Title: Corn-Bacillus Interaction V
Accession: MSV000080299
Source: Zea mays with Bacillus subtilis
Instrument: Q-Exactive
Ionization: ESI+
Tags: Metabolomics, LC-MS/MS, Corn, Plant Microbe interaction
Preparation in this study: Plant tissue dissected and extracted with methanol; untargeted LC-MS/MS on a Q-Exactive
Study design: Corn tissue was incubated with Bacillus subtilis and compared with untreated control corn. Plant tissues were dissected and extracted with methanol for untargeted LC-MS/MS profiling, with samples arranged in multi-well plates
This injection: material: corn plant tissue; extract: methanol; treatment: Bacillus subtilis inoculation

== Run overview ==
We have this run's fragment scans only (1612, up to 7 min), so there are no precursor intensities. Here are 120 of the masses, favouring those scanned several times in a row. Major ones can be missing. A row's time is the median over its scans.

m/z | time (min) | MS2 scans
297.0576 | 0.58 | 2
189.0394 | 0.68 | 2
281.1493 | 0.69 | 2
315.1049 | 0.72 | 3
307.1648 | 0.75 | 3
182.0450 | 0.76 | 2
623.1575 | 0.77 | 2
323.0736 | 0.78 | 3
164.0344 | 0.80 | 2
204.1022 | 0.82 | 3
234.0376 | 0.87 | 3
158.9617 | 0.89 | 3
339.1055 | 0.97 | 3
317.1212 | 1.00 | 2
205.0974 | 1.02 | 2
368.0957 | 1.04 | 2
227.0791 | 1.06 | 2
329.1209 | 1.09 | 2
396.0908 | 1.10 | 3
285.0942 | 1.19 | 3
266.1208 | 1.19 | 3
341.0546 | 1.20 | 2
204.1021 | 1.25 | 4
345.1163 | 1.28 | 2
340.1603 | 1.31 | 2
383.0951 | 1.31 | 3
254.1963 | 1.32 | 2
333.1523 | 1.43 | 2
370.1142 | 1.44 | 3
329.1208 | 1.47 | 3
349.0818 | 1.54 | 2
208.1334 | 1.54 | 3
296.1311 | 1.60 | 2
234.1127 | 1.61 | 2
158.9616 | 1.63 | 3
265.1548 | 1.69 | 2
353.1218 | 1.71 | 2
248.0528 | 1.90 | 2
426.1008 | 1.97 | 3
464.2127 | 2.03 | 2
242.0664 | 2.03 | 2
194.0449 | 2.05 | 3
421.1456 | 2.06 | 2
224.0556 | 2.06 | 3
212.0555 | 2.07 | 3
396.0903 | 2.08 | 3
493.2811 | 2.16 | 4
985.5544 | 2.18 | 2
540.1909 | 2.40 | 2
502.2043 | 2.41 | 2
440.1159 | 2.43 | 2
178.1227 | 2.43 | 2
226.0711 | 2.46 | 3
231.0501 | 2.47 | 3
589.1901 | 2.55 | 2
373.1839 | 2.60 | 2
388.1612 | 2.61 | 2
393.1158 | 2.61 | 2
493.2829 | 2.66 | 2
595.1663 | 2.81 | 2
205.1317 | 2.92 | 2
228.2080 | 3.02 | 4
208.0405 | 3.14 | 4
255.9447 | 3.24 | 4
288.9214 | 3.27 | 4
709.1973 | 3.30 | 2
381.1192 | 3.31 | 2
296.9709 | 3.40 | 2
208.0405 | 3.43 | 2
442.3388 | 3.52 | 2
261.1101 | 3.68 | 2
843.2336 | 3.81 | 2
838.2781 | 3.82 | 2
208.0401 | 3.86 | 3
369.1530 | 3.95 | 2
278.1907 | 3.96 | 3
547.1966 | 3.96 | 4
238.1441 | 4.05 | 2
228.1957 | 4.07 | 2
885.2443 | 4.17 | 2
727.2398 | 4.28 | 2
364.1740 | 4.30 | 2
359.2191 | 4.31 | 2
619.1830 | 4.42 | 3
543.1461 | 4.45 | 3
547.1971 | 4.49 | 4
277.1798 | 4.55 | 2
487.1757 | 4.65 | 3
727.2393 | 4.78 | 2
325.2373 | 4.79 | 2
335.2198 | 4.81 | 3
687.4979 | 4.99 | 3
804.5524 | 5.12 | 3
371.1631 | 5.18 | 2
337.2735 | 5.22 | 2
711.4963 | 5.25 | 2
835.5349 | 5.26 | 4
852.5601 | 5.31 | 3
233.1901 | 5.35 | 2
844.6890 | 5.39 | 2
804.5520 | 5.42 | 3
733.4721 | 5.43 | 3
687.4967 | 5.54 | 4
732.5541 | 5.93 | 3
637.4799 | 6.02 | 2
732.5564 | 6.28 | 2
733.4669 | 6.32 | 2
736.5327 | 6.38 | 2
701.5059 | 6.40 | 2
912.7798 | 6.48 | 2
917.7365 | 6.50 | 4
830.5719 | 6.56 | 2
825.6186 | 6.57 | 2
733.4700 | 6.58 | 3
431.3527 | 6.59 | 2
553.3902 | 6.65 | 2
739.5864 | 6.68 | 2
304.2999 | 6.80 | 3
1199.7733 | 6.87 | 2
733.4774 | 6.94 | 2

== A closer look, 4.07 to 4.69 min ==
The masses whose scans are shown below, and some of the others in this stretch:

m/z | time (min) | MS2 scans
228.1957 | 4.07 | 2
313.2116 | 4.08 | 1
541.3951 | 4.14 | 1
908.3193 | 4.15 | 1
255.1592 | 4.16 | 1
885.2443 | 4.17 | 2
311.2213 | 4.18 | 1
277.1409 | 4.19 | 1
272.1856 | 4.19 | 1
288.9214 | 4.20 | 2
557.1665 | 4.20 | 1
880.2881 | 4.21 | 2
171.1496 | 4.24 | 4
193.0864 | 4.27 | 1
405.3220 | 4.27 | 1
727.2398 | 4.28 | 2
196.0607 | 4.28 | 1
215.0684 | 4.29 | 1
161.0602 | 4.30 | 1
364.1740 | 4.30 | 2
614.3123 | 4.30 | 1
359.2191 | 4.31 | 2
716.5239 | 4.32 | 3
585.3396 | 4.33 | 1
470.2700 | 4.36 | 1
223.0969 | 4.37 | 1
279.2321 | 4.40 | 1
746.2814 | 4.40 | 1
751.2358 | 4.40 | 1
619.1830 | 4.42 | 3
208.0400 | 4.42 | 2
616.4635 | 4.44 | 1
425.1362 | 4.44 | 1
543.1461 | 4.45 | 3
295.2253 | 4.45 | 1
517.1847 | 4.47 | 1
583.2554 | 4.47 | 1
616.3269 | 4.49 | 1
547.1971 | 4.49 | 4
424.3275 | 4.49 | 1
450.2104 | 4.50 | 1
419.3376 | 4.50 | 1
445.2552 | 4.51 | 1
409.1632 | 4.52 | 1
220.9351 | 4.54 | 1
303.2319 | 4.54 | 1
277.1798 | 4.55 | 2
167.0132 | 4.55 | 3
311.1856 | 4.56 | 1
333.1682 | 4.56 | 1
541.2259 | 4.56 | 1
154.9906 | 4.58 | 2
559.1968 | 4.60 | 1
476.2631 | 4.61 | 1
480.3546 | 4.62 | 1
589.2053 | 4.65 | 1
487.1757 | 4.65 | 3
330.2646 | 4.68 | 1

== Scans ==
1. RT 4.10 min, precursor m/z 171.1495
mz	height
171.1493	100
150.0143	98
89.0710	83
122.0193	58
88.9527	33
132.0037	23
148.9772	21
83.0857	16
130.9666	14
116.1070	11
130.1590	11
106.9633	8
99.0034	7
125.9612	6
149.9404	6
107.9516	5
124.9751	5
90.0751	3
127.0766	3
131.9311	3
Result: Ion formula probably C9H19N2O+. Possibly formed in the source. Much of the strong signal is not assigned to this ion.

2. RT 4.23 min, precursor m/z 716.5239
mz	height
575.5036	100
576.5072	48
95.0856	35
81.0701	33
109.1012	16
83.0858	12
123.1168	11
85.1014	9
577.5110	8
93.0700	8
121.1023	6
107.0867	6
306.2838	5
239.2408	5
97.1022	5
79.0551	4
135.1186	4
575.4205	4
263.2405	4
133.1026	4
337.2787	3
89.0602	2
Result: PE 34:2, C39H74NO8P, [M+H]+; phosphatidylethanolamine by its class-specific fragments.
Peak assignments: 79.0551: C6H7+ | 81.0701: C6H9+ | 83.0858: C6H11+ | 85.1014: C6H13+ | 93.0700: C7H9+ | 95.0856: C7H11+ | 97.1022: C7H13+ | 109.1012: C8H13+ | 123.1168: C9H15+ | 575.5036: C37H67O4+

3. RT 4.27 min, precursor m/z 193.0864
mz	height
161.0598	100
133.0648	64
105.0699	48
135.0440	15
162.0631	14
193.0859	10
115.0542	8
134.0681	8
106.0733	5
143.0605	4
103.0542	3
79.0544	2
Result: The ion is C11H13O3+. Estimated probability 1.00. Class: Phenols.
Peak assignments: 105.0699: C8H9+ (C3H4O3 lost) | 115.0542: C9H7+ (C2H6O3 lost) | 133.0648: C9H9O+ (C2H4O2 lost) | 135.0440: C8H7O2+ (C3H6O lost) | 161.0598: C10H9O2+ (CH4O lost) | 193.0859: C11H13O3+ precursor

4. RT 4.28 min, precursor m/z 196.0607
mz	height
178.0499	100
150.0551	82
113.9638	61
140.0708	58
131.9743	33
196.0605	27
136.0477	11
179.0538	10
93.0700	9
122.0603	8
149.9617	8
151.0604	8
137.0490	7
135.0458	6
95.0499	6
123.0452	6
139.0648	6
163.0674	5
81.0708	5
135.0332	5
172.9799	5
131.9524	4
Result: C9H10NO4+; most likely C9H9NO4 as [M+H]+. No structure assigned. Estimated probability 0.98.
Peak assignments: 81.0708: C6H9+ | 93.0700: C7H9+ | 95.0499: C6H7O+ | 122.0603: C7H8NO+ (C2H2O3 lost) | 140.0708: C7H10NO2+ (C2O2 lost) | 150.0551: C8H8NO2+ (CH2O2 lost) | 178.0499: C9H8NO3+ (H2O lost) | 196.0605: C9H10NO4+ precursor
Candidates for C9H9NO4 [M+H]+, with the chance of each: 2-Hydroxy-7-methoxy-2H-1,4-benzoxazin-3(4H)-one, COc1ccc2c(c1)OC(O)C(=O)N2 (42%) | none of these (58%)

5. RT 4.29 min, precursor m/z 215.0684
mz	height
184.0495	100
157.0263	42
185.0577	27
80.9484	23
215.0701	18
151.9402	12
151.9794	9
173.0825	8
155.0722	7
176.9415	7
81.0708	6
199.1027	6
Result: The ion is C11H12NaO3+. This ion alone may not settle the call. Estimated probability 0.97.
Peak assignments: 81.0708: C6H9+ | 157.0263: C8H6NaO2+ (C3H6O lost) | 184.0495: C10H9NaO2+• | 185.0577: C10H10NaO2+ (CH2O lost) | 215.0701: C11H12NaO3+ precursor

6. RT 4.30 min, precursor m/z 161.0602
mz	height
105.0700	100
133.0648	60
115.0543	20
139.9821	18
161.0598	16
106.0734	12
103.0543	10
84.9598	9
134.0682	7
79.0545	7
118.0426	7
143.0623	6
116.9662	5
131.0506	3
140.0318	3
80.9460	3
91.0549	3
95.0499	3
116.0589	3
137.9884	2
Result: The ion is C10H9O2+. Estimated probability 1.00.
Peak assignments: 79.0545: C6H7+ (C4H2O2 lost) | 103.0543: C8H7+ (C2H2O2 lost) | 105.0700: C8H9+ (C2O2 lost) | 115.0543: C9H7+ (CH2O2 lost) | 133.0648: C9H9O+ (CO lost) | 161.0598: C10H9O2+ precursor

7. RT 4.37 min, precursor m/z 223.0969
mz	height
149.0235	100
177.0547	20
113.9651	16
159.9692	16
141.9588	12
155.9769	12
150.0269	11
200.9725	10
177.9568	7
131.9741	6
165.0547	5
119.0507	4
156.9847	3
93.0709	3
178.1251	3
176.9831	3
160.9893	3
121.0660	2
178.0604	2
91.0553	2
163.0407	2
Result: Best structure, with high confidence: Diethyl phthalate, CCOC(=O)c1ccccc1C(=O)OCC (C12H14O4, [M+H]+). Estimated probability 0.94. Class: Benzene and substituted derivatives.
Peak assignments: 149.0235: C8H5O3+ (C4H10O lost) | 165.0547: C9H9O3+ (C3H6O lost) | 177.0547: C10H9O3+ (C2H6O lost)
Candidates for C12H14O4 [M+H]+, with the chance of each: Diethyl phthalate, CCOC(=O)c1ccccc1C(=O)OCC (94%) | none of these (6%)

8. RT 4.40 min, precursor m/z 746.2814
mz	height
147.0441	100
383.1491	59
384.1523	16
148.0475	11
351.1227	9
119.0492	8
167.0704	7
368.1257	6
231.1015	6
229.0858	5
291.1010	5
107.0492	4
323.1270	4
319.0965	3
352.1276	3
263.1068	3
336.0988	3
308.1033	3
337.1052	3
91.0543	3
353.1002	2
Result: C40H44NO13+; most likely C40H40O13 as [M+NH4]+. No structure assigned. Estimated probability 0.98.
Peak assignments: 107.0492: C7H7O+ | 119.0492: C8H7O+ | 147.0441: C9H7O2+ | 167.0704: C9H11O3+ | 229.0858: C14H13O3+ | 231.1015: C14H15O3+ | 291.1010: C19H15O3+ | 323.1270: C20H19O4+ | 351.1227: C21H19O5+ | 383.1491: C22H23O6+

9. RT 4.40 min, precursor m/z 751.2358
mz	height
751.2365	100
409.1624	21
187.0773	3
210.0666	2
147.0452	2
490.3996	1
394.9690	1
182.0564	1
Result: Comes out with scan 8, and together they fit one molecule, C40H40O13, as [M+NH4]+ there and [M+Na]+ here. So this ion is probably C40H40NaO13+.
Peak assignments: 210.0666: C14H10O2+• | 751.2365: C40H40NaO13+ precursor

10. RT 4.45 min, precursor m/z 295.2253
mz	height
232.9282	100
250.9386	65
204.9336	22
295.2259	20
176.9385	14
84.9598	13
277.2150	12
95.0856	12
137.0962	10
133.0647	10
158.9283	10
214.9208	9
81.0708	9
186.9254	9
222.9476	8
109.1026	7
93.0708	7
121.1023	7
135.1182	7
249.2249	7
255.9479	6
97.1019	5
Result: Ion formula probably C18H31O3+. This scan alone may not settle the call. Much of the strong signal is not assigned to this ion.

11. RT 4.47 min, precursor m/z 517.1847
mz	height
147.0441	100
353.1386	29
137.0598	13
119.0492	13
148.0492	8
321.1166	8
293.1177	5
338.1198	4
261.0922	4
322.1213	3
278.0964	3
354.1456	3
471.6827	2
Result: Ion formula probably C30H29O8+. Estimated probability 0.83.
Peak assignments: 119.0492: C8H7O+ | 137.0598: C8H9O2+ | 147.0441: C9H7O2+ | 261.0922: C18H13O2+ | 293.1177: C19H17O3+ | 353.1386: C21H21O5+

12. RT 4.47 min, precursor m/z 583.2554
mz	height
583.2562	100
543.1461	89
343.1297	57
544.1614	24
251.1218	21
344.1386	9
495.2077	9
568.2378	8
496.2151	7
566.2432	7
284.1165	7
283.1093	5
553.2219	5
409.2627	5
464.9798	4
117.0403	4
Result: Ion formula probably C33H35N4O6+.

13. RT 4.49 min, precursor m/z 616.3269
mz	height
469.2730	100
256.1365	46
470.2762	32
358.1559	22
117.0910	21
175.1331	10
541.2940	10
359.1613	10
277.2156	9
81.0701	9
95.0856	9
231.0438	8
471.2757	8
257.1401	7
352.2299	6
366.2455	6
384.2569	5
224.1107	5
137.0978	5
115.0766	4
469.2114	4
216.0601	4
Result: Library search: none. No formula scored well. Low-mass fragments fit 95.0856 C7H11+, 81.0701 C6H9+.

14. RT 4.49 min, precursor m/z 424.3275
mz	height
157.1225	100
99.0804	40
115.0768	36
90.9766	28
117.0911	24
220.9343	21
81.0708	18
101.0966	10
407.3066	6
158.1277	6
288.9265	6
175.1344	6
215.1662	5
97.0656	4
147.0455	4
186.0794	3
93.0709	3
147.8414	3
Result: [M+NH4]+ of C21H42O7; best candidate, uncertain: C=CCOCC(C)OCC(C)OCC(C)OCC(C)OCC(C)OCC(C)O. Estimated probability 0.65. Class: Organooxygen compounds.
Peak assignments: 81.0708: C6H9+ | 97.0656: C6H9O+ | 99.0804: C6H11O+ | 101.0966: C6H13O+ | 117.0911: C6H13O2+ | 157.1225: C9H17O2+
Candidates for C21H42O7 [M+NH4]+, with the chance of each: C=CCOCC(C)OCC(C)OCC(C)OCC(C)OCC(C)OCC(C)O (65%) | none of these (35%)

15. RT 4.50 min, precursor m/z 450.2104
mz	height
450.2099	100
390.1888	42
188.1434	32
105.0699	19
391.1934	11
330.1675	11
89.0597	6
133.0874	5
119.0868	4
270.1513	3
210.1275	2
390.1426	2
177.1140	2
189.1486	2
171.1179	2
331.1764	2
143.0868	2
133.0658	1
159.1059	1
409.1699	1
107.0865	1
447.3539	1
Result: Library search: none. No formula scored well. Precursor loses C2H4O2 to 390.1888. Low-mass fragments fit 105.0699 C8H9+, 89.0597 C4H9O2+.

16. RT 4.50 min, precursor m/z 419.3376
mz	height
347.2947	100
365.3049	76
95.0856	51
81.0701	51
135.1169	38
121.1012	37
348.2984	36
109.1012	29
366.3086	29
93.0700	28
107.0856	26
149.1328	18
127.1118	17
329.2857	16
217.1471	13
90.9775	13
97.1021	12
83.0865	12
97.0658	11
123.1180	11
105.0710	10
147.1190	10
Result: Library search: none. Formula candidates: C23H47O6+, score 0.64; C24H43N4O2+, score 0.08. Top candidate: [M+H]+ of C23H46O6. Assuming C23H47O6+: fragments: 365.3049 C23H41O3+, 347.2947 C23H39O2+, 329.2857 C23H37O+, 149.1328 C11H17+, 135.1169 C10H15+, 127.1118 C8H15O+, 121.1012 C9H13+, 109.1012 C8H13+, 107.0856 C8H11+, 97.1021 C7H13+, 97.0658 C6H9O+, 95.0856 C7H11+, 93.0700 C7H9+, 83.0865 C6H11+, 81.0701 C6H9+. Precursor loses 3 H2O to 365.3049.

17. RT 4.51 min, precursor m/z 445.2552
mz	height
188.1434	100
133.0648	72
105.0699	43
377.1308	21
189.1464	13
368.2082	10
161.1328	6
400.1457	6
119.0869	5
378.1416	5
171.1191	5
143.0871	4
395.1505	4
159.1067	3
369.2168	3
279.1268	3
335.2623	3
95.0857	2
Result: Comes out with scan 14, and the two masses fit one molecule, C21H42O7, as [M+NH4]+ there and [M+K]+ here. Going by this scan only: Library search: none. No formula scored well. Low-mass fragments fit 161.1328 C12H17+, 105.0699 C8H9+.

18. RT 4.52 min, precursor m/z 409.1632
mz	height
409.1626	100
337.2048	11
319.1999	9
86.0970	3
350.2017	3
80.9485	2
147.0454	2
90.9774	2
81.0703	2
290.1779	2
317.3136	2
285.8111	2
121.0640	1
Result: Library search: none. No formula scored well. Low-mass fragments fit 86.0970 C5H12N+, 81.0703 C6H9+.

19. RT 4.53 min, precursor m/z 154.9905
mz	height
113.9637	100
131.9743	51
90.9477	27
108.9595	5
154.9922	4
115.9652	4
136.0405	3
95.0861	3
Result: Reads as inorganic or metal-containing ion. Estimated probability 0.80.

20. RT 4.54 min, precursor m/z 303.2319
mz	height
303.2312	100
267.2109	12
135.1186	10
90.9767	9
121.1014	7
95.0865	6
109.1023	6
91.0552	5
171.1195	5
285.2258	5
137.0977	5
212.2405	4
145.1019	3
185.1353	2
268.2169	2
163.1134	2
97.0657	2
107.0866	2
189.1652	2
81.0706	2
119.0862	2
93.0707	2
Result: The ion is C20H31O2+.

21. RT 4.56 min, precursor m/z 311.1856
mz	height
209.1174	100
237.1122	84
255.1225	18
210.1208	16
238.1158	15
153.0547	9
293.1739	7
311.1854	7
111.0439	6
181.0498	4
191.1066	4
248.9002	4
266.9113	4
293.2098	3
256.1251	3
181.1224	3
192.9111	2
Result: C17H27O5+; most likely C17H26O5 as [M+H]+. No structure assigned. Estimated probability 0.86.
Peak assignments: 111.0439: C6H7O2+ | 153.0547: C8H9O3+ | 181.0498: C9H9O4+ | 191.1066: C12H15O2+ | 209.1174: C12H17O3+ | 237.1122: C13H17O4+ (C4H10O lost) | 255.1225: C13H19O5+ (C4H8 lost) | 293.1739: C17H25O4+ (H2O lost) | 311.1854: C17H27O5+ precursor

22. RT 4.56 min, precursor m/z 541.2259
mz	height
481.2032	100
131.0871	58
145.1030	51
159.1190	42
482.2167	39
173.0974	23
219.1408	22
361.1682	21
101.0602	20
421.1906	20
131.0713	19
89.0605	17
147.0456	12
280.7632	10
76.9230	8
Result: Ion formula probably C24H38NaO12+. This scan alone may not settle the call.

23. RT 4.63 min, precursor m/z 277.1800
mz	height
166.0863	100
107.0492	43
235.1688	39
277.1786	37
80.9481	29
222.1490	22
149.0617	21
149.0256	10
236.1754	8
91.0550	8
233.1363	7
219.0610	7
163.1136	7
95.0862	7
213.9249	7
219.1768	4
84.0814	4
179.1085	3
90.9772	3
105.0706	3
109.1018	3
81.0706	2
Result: The ion is C17H25O3+. This scan alone may not settle the call. Much of the strong signal is not assigned to this ion.

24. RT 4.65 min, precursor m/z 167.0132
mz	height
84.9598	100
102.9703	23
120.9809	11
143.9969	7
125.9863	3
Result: Reads as inorganic or metal-containing ion. Estimated probability 0.80.

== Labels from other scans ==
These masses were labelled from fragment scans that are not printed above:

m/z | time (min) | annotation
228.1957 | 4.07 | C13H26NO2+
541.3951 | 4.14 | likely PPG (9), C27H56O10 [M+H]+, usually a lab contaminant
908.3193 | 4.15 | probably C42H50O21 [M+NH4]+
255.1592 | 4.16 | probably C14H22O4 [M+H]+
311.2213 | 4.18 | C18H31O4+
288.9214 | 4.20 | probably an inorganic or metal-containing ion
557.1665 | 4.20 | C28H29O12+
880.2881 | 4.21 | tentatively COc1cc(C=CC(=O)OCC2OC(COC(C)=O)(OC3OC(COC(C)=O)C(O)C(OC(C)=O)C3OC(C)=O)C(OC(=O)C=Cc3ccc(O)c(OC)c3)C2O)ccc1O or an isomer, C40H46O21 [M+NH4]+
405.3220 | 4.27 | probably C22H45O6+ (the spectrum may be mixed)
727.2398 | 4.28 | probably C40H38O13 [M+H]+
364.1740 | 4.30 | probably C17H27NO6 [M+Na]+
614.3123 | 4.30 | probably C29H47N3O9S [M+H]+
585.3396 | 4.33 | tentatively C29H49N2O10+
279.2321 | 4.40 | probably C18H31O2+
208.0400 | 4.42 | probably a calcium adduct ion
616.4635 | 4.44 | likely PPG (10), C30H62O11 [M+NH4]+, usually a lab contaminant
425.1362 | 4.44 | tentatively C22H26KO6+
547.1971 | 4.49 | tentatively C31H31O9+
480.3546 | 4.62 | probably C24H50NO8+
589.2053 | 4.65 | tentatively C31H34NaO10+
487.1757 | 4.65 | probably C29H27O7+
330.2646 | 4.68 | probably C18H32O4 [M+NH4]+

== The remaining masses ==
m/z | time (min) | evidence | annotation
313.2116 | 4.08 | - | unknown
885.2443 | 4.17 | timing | probably [M+Na]+ of the molecule that gives 880.2881 (C40H46O21)
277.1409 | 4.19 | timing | probably [M+Na]+ of the molecule that gives 255.1592 (C14H22O4)
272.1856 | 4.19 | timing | probably [M+NH4]+ of the molecule that gives 255.1592 (C14H22O4)
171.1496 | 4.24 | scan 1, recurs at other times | tentatively C9H19N2O+ (the spectrum may be mixed) (perhaps background, or a peak's tail)
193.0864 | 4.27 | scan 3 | C11H13O3+
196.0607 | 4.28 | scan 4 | probably C9H9NO4 [M+H]+
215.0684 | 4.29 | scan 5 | probably C11H12NaO3+
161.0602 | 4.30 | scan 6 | C10H9O2+
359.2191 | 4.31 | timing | probably [M+NH4]+ of the molecule that gives 364.1740 (C17H27NO6)
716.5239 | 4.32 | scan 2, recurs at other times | PE 34:2, C39H74NO8P [M+H]+ (perhaps background, or a peak's tail)
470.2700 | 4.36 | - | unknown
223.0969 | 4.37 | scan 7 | Diethyl phthalate, C12H14O4 [M+H]+, usually a lab contaminant
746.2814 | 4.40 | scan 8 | probably C40H40O13 [M+NH4]+
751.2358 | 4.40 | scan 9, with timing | probably [M+Na]+ of the molecule that gives 746.2814 (C40H40O13)
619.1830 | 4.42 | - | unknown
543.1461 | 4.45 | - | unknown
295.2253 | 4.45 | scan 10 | tentatively C18H31O3+ (the spectrum may be mixed)
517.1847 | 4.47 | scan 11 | tentatively C30H29O8+
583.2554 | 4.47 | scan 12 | tentatively C33H35N4O6+
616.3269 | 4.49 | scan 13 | unknown
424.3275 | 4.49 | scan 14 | tentatively C=CCOCC(C)OCC(C)OCC(C)OCC(C)OCC(C)OCC(C)O, C21H42O7 [M+NH4]+, usually a lab contaminant
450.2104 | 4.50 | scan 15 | unknown
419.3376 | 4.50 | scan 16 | unknown
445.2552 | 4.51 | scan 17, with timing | probably [M+K]+ of the molecule that gives 424.3275 (tentatively C=CCOCC(C)OCC(C)OCC(C)OCC(C)OCC(C)OCC(C)O), usually a lab contaminant
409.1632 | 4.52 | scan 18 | unknown
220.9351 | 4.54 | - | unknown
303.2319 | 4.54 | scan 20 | probably C20H31O2+
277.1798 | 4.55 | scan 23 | probably C17H25O3+ (the spectrum may be mixed)
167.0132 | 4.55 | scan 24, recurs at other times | probably an inorganic or metal-containing ion (perhaps background, or a peak's tail)
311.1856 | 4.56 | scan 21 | probably C17H26O5 [M+H]+
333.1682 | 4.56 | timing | probably [M+Na]+ of the molecule that gives 311.1856 (C17H26O5)
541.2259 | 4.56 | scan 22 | tentatively C24H38NaO12+
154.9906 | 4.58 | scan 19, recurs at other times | probably an inorganic or metal-containing ion (perhaps background, or a peak's tail)
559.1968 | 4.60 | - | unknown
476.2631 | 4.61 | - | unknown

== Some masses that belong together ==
- At 4.16 min, 3 masses probably come from one molecule, C14H22O4: 255.1592 [M+H]+, 277.1409 [M+Na]+ and 272.1856 [M+NH4]+.
- At 4.21 min, 2 masses probably come from one molecule, tentatively COc1cc(C=CC(=O)OCC2OC(COC(C)=O)(OC3OC(COC(C)=O)C(O)C(OC(C)=O)C3OC(C)=O)C(OC(=O)C=Cc3ccc(O)c(OC)c3)C2O)ccc1O or an isomer (C40H46O21): 880.2881 [M+NH4]+ and 885.2443 [M+Na]+.
- At 4.30 min, 2 masses probably come from one molecule, C17H27NO6: 364.1740 [M+Na]+ and 359.2191 [M+NH4]+.
- At 4.40 min, 2 masses probably come from one molecule, C40H40O13: 746.2814 [M+NH4]+ and 751.2358 [M+Na]+.
- At 4.49 min, 2 masses probably come from one molecule, tentatively C=CCOCC(C)OCC(C)OCC(C)OCC(C)OCC(C)OCC(C)O (C21H42O7), usually a lab contaminant: 424.3275 [M+NH4]+ and 445.2552 [M+K]+.
- At 4.56 min, 2 masses probably come from one molecule, C17H26O5: 311.1856 [M+H]+ and 333.1682 [M+Na]+.